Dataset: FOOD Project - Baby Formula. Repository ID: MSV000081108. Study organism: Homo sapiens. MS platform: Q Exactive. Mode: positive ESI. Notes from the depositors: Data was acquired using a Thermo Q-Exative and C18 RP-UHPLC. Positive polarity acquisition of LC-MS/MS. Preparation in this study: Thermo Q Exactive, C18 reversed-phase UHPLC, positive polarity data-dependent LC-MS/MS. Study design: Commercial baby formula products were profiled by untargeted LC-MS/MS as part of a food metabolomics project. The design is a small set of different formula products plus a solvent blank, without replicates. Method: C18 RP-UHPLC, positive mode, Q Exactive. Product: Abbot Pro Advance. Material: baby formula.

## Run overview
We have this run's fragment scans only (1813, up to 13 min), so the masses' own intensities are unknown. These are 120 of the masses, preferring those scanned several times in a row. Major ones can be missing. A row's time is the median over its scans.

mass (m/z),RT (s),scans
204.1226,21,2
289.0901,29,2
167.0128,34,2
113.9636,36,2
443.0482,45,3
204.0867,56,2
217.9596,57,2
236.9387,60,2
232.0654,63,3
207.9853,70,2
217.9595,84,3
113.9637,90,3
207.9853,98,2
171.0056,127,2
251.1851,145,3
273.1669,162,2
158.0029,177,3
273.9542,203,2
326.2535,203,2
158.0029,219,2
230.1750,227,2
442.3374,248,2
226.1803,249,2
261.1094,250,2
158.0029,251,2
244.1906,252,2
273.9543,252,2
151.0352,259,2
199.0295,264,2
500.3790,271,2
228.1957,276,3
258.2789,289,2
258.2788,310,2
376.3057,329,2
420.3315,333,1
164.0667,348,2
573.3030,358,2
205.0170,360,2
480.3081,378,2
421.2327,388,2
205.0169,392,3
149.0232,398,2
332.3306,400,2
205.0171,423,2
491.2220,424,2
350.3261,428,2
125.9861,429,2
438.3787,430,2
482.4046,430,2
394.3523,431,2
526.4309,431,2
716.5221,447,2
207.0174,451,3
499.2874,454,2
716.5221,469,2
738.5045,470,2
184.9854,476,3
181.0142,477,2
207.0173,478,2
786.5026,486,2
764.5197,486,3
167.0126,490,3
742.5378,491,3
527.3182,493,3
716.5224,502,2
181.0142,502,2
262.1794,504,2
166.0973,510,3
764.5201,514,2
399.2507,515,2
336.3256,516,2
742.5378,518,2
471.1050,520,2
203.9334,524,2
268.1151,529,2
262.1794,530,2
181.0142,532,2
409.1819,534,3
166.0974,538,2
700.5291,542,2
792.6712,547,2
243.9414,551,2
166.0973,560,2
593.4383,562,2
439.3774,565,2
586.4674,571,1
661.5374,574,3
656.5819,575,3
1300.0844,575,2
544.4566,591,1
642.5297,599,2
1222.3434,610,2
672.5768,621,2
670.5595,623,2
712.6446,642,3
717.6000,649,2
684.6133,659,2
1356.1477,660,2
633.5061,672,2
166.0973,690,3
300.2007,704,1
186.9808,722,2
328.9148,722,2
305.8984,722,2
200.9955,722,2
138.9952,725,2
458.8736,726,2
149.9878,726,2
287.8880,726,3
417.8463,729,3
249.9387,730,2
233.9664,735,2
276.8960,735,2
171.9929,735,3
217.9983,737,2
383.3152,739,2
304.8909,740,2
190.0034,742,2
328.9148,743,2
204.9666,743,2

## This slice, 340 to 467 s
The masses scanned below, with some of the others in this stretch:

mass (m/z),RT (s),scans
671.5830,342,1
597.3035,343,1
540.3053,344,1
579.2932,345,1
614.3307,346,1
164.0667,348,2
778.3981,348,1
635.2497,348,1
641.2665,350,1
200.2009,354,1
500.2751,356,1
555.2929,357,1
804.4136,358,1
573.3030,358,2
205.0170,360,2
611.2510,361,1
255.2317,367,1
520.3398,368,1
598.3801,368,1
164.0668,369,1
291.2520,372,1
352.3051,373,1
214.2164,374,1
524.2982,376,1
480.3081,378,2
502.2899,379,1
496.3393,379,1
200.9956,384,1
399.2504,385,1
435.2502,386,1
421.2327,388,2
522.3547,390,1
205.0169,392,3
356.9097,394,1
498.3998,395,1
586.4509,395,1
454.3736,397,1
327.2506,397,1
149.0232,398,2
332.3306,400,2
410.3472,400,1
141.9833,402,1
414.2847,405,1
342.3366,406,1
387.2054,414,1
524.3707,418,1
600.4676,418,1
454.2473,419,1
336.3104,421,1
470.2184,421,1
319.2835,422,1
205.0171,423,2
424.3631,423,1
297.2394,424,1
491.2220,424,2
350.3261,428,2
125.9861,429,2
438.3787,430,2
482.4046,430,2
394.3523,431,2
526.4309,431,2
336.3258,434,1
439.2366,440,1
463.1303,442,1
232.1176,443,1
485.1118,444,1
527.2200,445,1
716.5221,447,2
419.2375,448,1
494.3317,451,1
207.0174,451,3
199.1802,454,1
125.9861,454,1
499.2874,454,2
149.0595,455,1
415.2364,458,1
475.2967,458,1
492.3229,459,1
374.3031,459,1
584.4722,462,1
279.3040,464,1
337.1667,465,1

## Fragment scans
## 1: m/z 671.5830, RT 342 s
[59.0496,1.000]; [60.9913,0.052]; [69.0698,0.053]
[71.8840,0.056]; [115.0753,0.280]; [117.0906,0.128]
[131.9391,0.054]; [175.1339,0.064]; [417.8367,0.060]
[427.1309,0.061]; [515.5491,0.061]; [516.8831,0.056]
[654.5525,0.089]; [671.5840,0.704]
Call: Candidate ion formulas, none certain: C40H79O7+ 0.61. If right, neutral C40H78O7, [M+H]+. Under C40H79O7+: assigned product ions: 117.0906 C6H13O2+, 115.0753 C6H11O2+, 69.0698 C5H9+, 60.9913 CHO3+, 59.0496 C3H7O+. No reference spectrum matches.

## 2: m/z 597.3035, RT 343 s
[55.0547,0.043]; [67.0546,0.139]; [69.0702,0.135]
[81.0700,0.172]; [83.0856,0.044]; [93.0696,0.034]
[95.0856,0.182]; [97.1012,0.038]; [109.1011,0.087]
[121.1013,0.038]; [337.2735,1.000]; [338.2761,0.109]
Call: A weak lead: LPI 18:2, C27H49O12P, [M+H]+.
Peaks:
  337.2735 C21H37O3+
  109.1011 C8H13+
  95.0856 C7H11+
  83.0856 C6H11+
  81.0700 C6H9+
  69.0702 C5H9+
  67.0546 C5H7+
  55.0547 C4H7+

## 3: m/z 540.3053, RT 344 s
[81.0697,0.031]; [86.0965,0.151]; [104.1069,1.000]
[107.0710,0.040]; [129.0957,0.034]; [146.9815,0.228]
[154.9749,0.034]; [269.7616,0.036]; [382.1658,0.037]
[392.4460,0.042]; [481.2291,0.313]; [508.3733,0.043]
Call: Ion C26H48NNaO7P+, likely [M+Na]+ of C26H48NO7P; structure open. Likely class: Glycerophospholipids.
Peaks:
  146.9815 C2H5NaO4P+
  107.0710 C4H11O3+
  104.1069 C5H14NO+
  86.0965 C5H12N+

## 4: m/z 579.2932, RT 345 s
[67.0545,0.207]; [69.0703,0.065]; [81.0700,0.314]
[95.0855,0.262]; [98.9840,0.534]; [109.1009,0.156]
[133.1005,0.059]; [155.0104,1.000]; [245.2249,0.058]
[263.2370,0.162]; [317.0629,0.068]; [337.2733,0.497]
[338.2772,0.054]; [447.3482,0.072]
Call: Elutes with scan 2, and together they fit one molecule, C27H49O12P, as [M+H]+ there and [M+H-H2O]+ here. The ion is then C27H48O11P+.
Peaks:
  337.2733 C21H37O3+
  317.0629 C9H18O10P+
  263.2370 C18H31O+
  155.0104 C3H8O5P+
  133.1005 C10H13+
  109.1009 C8H13+
  98.9840 H4O4P+
  95.0855 C7H11+
  81.0700 C6H9+
  69.0703 C5H9+
  67.0545 C5H7+

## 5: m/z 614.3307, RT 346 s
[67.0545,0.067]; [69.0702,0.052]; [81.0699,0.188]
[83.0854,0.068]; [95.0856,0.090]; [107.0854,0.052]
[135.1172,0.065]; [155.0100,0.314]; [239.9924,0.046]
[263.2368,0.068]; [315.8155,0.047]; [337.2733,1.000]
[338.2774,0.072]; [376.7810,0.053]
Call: Appears at about the same time as scan 2, and the two masses fit one molecule, C27H49O12P, as [M+H]+ there and [M+NH4]+ here. A weak lead: LPI 18:2, C27H49O12P, [M+NH4]+.
Peaks:
  337.2733 C21H37O3+
  263.2368 C18H31O+
  155.0100 C3H8O5P+
  135.1172 C10H15+
  107.0854 C8H11+
  95.0856 C7H11+
  83.0854 C6H11+
  81.0699 C6H9+
  69.0702 C5H9+
  67.0545 C5H7+

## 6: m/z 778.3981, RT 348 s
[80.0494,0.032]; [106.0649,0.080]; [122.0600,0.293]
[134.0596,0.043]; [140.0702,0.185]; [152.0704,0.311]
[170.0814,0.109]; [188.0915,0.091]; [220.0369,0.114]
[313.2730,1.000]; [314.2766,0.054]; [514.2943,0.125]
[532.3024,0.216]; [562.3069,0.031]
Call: By mass alone: 170.0814 C8H12NO3+, 122.0600 C7H8NO+, 106.0649 C7H8N+. No confident formula. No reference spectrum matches.

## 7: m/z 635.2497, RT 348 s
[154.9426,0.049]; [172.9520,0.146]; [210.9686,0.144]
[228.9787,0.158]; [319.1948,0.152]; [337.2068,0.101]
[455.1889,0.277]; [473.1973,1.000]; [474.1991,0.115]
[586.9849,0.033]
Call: Neutral losses: C6H10O5 to 473.1973, C6H12O6 to 455.1889. Candidate ion formulas, none certain: C30H46NaO9P2+ 0.10. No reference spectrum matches.

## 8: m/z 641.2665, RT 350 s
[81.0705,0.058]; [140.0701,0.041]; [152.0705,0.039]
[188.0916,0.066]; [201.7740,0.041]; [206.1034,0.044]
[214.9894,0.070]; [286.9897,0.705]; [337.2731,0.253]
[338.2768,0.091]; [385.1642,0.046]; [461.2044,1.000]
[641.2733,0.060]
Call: Neutral losses: C6H12O6 to 461.2044. By mass alone: 81.0705 C6H9+. No confident formula. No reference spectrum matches.

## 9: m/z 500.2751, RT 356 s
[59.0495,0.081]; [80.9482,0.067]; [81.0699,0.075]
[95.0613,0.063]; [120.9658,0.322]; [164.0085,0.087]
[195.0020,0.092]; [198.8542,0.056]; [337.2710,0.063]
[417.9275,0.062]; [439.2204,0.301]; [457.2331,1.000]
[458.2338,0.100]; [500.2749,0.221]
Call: A weak lead: LPE 18:2, C23H44NO7P, [M+Na]+.
Peaks:
  500.2749 C23H44NNaO7P+ precursor
  457.2331 C21H39NaO7P+ (C2H5N lost)
  439.2204 C21H37NaO6P+ (C2H7NO lost)
  337.2710 C19H38NaO3+
  195.0020 C3H9NaO6P+
  164.0085 C2H8NNaO4P+
  81.0699 C6H9+
  59.0495 C3H7O+

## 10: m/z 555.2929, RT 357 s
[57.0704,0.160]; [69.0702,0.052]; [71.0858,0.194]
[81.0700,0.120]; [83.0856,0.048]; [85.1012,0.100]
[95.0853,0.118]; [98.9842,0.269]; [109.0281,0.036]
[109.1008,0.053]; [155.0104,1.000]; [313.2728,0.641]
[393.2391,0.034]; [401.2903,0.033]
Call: Likely the lipid LPI 16:0 (C25H49O12P, [M+H-H2O]+).
Peaks:
  313.2728 C19H37O3+
  155.0104 C3H8O5P+
  109.1008 C8H13+
  98.9842 H4O4P+
  95.0853 C7H11+
  85.1012 C6H13+
  83.0856 C6H11+
  81.0700 C6H9+
  71.0858 C5H11+
  69.0702 C5H9+
  57.0704 C4H9+

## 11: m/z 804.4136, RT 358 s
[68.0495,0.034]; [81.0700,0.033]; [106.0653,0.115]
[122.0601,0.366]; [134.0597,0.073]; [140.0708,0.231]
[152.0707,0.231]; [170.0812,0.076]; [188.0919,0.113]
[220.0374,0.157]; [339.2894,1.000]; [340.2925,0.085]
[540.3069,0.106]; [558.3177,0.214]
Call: By mass alone: 170.0812 C8H12NO3+, 152.0707 C8H10NO2+, 140.0708 C7H10NO2+, 122.0601 C7H8NO+, 106.0653 C7H8N+. No confident formula. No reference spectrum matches.

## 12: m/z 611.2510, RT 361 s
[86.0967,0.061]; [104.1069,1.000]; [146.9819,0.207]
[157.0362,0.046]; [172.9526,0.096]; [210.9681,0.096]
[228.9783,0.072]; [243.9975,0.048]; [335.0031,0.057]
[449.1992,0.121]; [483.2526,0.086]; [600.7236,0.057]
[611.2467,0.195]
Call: Neutral losses: C6H10O5 to 449.1992. By mass alone: 104.1069 C5H14NO+, 86.0967 C5H12N+. Often a marker: 104.1069 (choline); isomers are possible. No confident formula. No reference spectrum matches.

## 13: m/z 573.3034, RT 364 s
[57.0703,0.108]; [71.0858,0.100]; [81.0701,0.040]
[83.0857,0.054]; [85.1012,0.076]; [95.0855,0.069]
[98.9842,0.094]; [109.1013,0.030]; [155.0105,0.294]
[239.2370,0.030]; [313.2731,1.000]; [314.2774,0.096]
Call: Elutes with scan 10, and the two masses fit one molecule, C25H49O12P, as [M+H-H2O]+ there and [M+H]+ here. Likely the lipid LPI 16:0 (C25H49O12P, [M+H]+).
Peaks:
  313.2731 C19H37O3+
  155.0105 C3H8O5P+
  98.9842 H4O4P+
  95.0855 C7H11+
  85.1012 C6H13+
  83.0857 C6H11+
  71.0858 C5H11+
  57.0703 C4H9+

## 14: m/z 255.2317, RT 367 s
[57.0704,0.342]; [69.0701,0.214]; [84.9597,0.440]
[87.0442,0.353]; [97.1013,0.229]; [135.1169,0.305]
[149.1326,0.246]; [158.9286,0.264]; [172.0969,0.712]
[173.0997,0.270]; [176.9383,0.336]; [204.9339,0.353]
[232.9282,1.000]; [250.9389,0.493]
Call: The ion is C16H31O2+. Much of the strong signal is not assigned to this ion.

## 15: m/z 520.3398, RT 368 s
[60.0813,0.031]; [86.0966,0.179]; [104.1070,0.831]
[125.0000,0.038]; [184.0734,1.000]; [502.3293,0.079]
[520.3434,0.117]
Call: Ion C26H51NO7P+, likely [M+H]+ of C26H50NO7P; structure open.
Peaks:
  520.3434 C26H51NO7P+ precursor
  502.3293 C26H49NO6P+ (H2O lost)
  184.0734 C5H15NO4P+
  104.1070 C5H14NO+
  86.0966 C5H12N+

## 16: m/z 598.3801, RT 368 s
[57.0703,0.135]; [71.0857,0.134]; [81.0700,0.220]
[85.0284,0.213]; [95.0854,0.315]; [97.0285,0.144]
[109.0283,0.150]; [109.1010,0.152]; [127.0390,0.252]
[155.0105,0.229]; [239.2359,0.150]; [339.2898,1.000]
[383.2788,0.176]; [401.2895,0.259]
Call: Tentatively alpha,alpha'-Trehalose 6-palmitate, CCCCCCCCCCCCCCCC(=O)OCC1OC(OC2OC(CO)C(O)C(O)C2O)C(O)C(O)C1O or a related isomer (C28H52O12, [M+NH4]+).
Peaks:
  401.2895 C22H41O6+
  339.2898 C21H39O3+
  239.2359 C16H31O+
  127.0390 C6H7O3+
  109.1010 C8H13+
  109.0283 C6H5O2+
  97.0285 C5H5O2+
  95.0854 C7H11+
  85.0284 C4H5O2+
  81.0700 C6H9+
  71.0857 C5H11+
  57.0703 C4H9+

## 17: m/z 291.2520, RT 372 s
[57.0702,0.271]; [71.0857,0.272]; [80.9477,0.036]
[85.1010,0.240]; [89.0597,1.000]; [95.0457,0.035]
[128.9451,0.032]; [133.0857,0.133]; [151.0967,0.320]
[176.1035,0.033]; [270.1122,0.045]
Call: Likely 2-[2-(2-decoxyethoxy)ethoxy]ethanol, CCCCCCCCCCOCCOCCOCCO or a close isomer (C16H34O4, [M+H]+).
Peaks:
  151.0967 C6H15O4+
  85.1010 C6H13+
  71.0857 C5H11+
  57.0702 C4H9+

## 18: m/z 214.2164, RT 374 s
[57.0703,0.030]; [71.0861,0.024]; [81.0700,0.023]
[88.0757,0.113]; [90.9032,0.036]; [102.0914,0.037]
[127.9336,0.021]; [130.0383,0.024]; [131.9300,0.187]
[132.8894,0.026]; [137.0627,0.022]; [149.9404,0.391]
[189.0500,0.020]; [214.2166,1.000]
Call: Ion C13H28NO+, likely [M+H]+ of C13H27NO; structure open.

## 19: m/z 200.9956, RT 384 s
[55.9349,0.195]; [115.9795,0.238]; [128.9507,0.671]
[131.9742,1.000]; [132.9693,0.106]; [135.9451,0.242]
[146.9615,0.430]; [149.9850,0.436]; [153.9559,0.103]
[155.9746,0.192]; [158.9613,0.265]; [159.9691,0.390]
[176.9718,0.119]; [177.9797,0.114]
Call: Likely inorganic or metal-containing ion.

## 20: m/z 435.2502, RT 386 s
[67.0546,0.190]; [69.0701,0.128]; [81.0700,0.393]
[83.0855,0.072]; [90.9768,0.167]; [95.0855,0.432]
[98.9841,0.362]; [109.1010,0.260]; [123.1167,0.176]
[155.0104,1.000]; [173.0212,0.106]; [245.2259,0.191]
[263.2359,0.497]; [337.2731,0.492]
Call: A weak lead: LPA 18:2, C21H39O7P, [M+H]+.
Peaks:
  337.2731 C21H37O3+ (H3PO4 lost)
  263.2359 C18H31O+
  245.2259 C18H29+
  173.0212 C3H10O6P+
  155.0104 C3H8O5P+
  123.1167 C9H15+
  109.1010 C8H13+
  98.9841 H4O4P+
  95.0855 C7H11+
  83.0855 C6H11+
  81.0700 C6H9+
  69.0701 C5H9+
  67.0546 C5H7+

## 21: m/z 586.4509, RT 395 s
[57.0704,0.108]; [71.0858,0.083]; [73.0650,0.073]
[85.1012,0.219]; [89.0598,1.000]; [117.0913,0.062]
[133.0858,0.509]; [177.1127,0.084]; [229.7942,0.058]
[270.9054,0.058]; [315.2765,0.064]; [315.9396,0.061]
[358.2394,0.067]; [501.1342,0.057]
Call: Tentatively CCCCCCCCCCCOCCOCCOCCOCCOCCOCCOCCOCCOCCO or a related isomer (C29H60O10, [M+NH4]+).
Peaks:
  177.1127 C8H17O4+
  133.0858 C6H13O3+
  117.0913 C6H13O2+
  89.0598 C4H9O2+
  85.1012 C6H13+
  73.0650 C4H9O+
  71.0858 C5H11+
  57.0704 C4H9+

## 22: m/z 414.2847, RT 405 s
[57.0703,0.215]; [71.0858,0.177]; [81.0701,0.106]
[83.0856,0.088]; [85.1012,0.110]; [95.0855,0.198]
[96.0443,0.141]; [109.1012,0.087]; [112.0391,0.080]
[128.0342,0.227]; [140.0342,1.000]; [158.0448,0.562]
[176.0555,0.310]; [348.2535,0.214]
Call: Ion C22H40NO6+, likely [M+H]+ of C22H39NO6; structure open.
Peaks:
  348.2535 C21H34NO3+
  176.0555 C6H10NO5+
  158.0448 C6H8NO4+
  140.0342 C6H6NO3+
  128.0342 C5H6NO3+
  112.0391 C5H6NO2+
  109.1012 C8H13+
  96.0443 C5H6NO+
  95.0855 C7H11+
  85.1012 C6H13+
  83.0856 C6H11+
  81.0701 C6H9+
  71.0858 C5H11+
  57.0703 C4H9+

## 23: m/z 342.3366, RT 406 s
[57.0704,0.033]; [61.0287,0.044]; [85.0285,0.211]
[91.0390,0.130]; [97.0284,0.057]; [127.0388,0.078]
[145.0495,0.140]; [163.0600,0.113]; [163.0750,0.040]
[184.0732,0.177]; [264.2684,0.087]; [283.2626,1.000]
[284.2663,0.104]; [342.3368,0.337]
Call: Neutral losses: C3H9N to 283.2626. By mass alone: 97.0284 C5H5O2+, 91.0390 C3H7O3+, 85.0285 C4H5O2+. Candidate ion formulas, none certain: C21H44NO2+ 0.19. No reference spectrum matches.

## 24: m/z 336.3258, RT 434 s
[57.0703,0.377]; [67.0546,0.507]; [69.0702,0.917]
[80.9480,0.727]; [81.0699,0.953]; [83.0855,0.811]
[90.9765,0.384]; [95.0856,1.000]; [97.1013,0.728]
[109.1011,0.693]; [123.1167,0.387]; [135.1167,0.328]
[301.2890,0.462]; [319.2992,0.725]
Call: A weak lead: FA 22:2 amide, C22H41NO, [M+H]+.
Peaks:
  319.2992 C22H39O+ (NH3 lost)
  301.2890 C22H37+ (H2O + NH3 lost)
  135.1167 C10H15+
  123.1167 C9H15+
  109.1011 C8H13+
  97.1013 C7H13+
  95.0856 C7H11+
  83.0855 C6H11+
  81.0699 C6H9+
  69.0702 C5H9+
  67.0546 C5H7+
  57.0703 C4H9+

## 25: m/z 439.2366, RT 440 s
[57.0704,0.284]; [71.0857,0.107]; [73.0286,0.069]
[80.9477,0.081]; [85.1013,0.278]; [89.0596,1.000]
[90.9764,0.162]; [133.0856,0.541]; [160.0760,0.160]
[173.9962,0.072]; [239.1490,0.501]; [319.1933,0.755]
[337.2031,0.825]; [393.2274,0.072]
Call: By mass alone: 89.0596 C4H9O2+, 85.1013 C6H13+, 73.0286 C3H5O2+, 71.0857 C5H11+, 57.0704 C4H9+. Often a marker: 89.0596 (polyethylene glycol unit); isomers are possible. No confident formula. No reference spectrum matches.

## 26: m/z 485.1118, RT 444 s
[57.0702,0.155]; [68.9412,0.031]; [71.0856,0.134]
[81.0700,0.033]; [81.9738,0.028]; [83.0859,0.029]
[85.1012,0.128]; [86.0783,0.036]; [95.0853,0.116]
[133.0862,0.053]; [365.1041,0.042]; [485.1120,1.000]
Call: Tentative composition C23H21F3N2NaO3S+. Another ion of the same compound would help confirm this.
Peaks:
  485.1120 C23H21F3N2NaO3S+ precursor
  95.0853 C7H11+
  85.1012 C6H13+
  83.0859 C6H11+
  81.9738 C3NS+
  81.0700 C6H9+
  71.0856 C5H11+
  57.0702 C4H9+

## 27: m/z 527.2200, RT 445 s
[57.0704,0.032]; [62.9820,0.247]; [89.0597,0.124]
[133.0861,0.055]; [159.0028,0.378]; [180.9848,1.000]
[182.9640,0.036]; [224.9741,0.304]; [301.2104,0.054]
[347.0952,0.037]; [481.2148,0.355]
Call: Neutral losses: CH2O2 to 481.2148. By mass alone: 133.0861 C6H13O3+, 89.0597 C4H9O2+. No confident formula. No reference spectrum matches.

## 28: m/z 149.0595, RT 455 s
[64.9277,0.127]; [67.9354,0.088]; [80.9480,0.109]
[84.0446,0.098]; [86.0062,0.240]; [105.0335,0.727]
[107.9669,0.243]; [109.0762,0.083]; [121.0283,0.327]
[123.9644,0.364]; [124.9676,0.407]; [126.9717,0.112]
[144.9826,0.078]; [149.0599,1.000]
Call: Ion C9H9O2+, likely [M+H]+ of C9H8O2; structure open.

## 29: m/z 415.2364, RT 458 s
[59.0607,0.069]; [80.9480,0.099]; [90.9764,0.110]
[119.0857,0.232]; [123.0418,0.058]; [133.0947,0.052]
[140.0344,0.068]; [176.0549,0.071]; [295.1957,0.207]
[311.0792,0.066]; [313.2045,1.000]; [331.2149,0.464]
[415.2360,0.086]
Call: By mass alone: 140.0344 C6H6NO3+, 119.0857 C9H11+, 59.0607 C2H7N2+. No confident formula. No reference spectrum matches.

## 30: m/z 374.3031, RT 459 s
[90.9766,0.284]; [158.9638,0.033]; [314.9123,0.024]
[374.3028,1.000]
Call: Tentative composition C22H41NNaO2+. Another ion of the same compound would help confirm this.

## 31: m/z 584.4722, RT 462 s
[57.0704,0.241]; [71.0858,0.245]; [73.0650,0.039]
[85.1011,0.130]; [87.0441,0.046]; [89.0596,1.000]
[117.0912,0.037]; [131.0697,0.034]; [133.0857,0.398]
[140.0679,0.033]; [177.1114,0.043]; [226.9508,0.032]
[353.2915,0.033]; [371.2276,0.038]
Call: Tentatively CCCCCCCCCCCCCCOCCOCCOCCOCCOCCOCCOCCOCCO or a related isomer (C30H62O9, [M+NH4]+).
Peaks:
  177.1114 C8H17O4+
  133.0857 C6H13O3+
  89.0596 C4H9O2+
  87.0441 C4H7O2+
  85.1011 C6H13+
  71.0858 C5H11+
  57.0704 C4H9+

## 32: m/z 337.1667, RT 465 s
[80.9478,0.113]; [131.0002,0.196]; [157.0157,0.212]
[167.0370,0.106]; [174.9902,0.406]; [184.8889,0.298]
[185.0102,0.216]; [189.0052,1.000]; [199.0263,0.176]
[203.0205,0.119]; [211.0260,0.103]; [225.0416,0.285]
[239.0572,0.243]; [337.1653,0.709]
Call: Likely metal adduct ion.

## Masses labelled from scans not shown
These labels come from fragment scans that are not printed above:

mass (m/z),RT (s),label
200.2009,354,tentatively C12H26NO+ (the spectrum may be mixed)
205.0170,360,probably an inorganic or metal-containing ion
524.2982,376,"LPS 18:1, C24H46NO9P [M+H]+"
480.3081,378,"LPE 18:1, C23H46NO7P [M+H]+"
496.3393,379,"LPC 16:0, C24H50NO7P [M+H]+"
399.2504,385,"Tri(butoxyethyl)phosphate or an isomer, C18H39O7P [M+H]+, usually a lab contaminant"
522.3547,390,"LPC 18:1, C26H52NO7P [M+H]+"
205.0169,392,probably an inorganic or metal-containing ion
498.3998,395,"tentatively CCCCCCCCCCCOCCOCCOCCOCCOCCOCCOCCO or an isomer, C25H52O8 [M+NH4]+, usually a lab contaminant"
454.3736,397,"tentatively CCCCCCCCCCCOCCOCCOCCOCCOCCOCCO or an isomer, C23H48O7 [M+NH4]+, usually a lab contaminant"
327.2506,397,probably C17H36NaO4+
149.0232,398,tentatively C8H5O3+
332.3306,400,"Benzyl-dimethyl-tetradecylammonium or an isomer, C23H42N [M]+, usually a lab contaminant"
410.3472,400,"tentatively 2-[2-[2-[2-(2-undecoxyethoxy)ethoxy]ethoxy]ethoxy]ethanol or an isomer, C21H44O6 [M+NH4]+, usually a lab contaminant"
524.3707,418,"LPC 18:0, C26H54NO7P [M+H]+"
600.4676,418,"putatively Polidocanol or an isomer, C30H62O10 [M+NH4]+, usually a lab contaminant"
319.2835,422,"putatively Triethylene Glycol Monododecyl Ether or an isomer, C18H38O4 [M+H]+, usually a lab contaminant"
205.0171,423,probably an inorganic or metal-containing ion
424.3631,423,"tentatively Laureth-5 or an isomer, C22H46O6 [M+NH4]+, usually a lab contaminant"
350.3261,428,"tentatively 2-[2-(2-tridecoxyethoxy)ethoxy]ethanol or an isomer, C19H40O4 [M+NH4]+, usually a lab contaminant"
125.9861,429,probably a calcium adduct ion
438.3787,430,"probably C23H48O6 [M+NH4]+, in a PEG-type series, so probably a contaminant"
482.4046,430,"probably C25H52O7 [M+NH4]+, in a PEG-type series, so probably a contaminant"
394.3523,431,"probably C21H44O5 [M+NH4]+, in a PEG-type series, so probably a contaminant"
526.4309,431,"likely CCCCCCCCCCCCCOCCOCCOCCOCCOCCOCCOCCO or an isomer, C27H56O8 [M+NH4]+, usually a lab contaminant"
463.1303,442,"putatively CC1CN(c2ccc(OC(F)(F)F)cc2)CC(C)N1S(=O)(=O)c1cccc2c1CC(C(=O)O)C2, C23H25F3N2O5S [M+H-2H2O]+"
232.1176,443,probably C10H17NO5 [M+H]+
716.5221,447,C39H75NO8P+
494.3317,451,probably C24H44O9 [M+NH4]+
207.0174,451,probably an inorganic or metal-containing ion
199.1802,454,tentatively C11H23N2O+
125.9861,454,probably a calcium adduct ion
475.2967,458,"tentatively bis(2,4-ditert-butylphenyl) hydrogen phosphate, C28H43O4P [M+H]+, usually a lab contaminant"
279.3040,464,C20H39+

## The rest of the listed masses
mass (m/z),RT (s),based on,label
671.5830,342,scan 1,unknown
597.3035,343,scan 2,"tentatively LPI 18:2, C27H49O12P [M+H]+"
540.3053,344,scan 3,probably C26H48NO7P [M+Na]+
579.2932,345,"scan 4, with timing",probably [M+H-H2O]+ of the molecule that gives 597.3035 (tentatively LPI 18:2)
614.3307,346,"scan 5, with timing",probably [M+NH4]+ of the molecule that gives 597.3035 (tentatively LPI 18:2)
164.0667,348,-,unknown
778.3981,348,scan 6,unknown
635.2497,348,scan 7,unknown
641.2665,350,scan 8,unknown
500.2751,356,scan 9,"tentatively LPE 18:2, C23H44NO7P [M+Na]+"
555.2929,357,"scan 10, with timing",probably [M+H-H2O]+ of the molecule that gives 573.3030 (likely LPI 16:0)
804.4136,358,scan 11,unknown
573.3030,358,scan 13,"likely LPI 16:0, C25H49O12P [M+H]+"
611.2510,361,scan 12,unknown
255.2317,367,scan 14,probably C16H31O2+ (the spectrum may be mixed)
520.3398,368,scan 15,probably C26H50NO7P [M+H]+
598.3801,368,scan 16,"tentatively alpha,alpha'-Trehalose 6-palmitate or an isomer, C28H52O12 [M+NH4]+"
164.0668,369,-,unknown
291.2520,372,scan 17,"likely 2-[2-(2-decoxyethoxy)ethoxy]ethanol or an isomer, C16H34O4 [M+H]+, usually a lab contaminant"
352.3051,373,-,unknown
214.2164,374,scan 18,probably C13H27NO [M+H]+
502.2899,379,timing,probably [M+Na]+ of the molecule that gives 480.3081 (LPE 18:1)
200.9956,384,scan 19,probably an inorganic or metal-containing ion
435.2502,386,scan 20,"tentatively LPA 18:2, C21H39O7P [M+H]+"
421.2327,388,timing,"probably [M+Na]+ of the molecule that gives 399.2504 (Tri(butoxyethyl)phosphate or an isomer), usually a lab contaminant"
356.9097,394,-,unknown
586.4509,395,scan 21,"tentatively CCCCCCCCCCCOCCOCCOCCOCCOCCOCCOCCOCCOCCO or an isomer, C29H60O10 [M+NH4]+, usually a lab contaminant"
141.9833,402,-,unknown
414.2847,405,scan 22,probably C22H39NO6 [M+H]+
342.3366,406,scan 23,unknown
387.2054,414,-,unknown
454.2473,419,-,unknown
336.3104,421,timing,"probably [M+NH4]+ of the molecule that gives 319.2835 (putatively Triethylene Glycol Monododecyl Ether or an isomer), usually a lab contaminant"
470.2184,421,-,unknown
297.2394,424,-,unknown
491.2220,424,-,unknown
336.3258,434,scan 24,"tentatively FA 22:2 amide, C22H41NO [M+H]+, usually a lab contaminant"
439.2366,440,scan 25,unknown
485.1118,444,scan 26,tentatively C23H21F3N2NaO3S+
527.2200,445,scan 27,unknown
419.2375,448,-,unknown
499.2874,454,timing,probably [M+Na]+ of the molecule that gives 494.3317 (C24H44O9)
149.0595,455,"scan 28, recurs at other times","probably C9H8O2 [M+H]+ (perhaps background, or a peak's tail)"
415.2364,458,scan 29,unknown
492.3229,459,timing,"probably [M+NH4]+ of the molecule that gives 475.2967 (C28H43O4P), usually a lab contaminant"
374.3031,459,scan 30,tentatively C22H41NNaO2+
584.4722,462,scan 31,"tentatively CCCCCCCCCCCCCCOCCOCCOCCOCCOCCOCCOCCOCCO or an isomer, C30H62O9 [M+NH4]+, usually a lab contaminant"
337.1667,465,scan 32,probably a metal adduct ion

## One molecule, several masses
- At 343 s, 3 masses probably come from one molecule, tentatively LPI 18:2 (C27H49O12P): 597.3035 [M+H]+, 614.3307 [M+NH4]+ and 579.2932 [M+H-H2O]+.
- At 358 s, 2 masses probably come from one molecule, likely LPI 16:0 (C25H49O12P): 573.3030 [M+H]+ and 555.2929 [M+H-H2O]+.
- At 378 s, 2 masses probably come from one molecule, LPE 18:1 (C23H46NO7P): 480.3081 [M+H]+ and 502.2899 [M+Na]+.
- At 385 s, 2 masses probably come from one molecule, Tri(butoxyethyl)phosphate or an isomer (C18H39O7P), usually a lab contaminant: 399.2504 [M+H]+ and 421.2327 [M+Na]+.
- At 422 s, 2 masses probably come from one molecule, putatively Triethylene Glycol Monododecyl Ether or an isomer (C18H38O4), usually a lab contaminant: 319.2835 [M+H]+ and 336.3104 [M+NH4]+.
- At 451 s, 2 masses probably come from one molecule, C24H44O9: 494.3317 [M+NH4]+ and 499.2874 [M+Na]+.
- At 458 s, 2 masses probably come from one molecule, tentatively bis(2,4-ditert-butylphenyl) hydrogen phosphate (C28H43O4P), usually a lab contaminant: 475.2967 [M+H]+ and 492.3229 [M+NH4]+.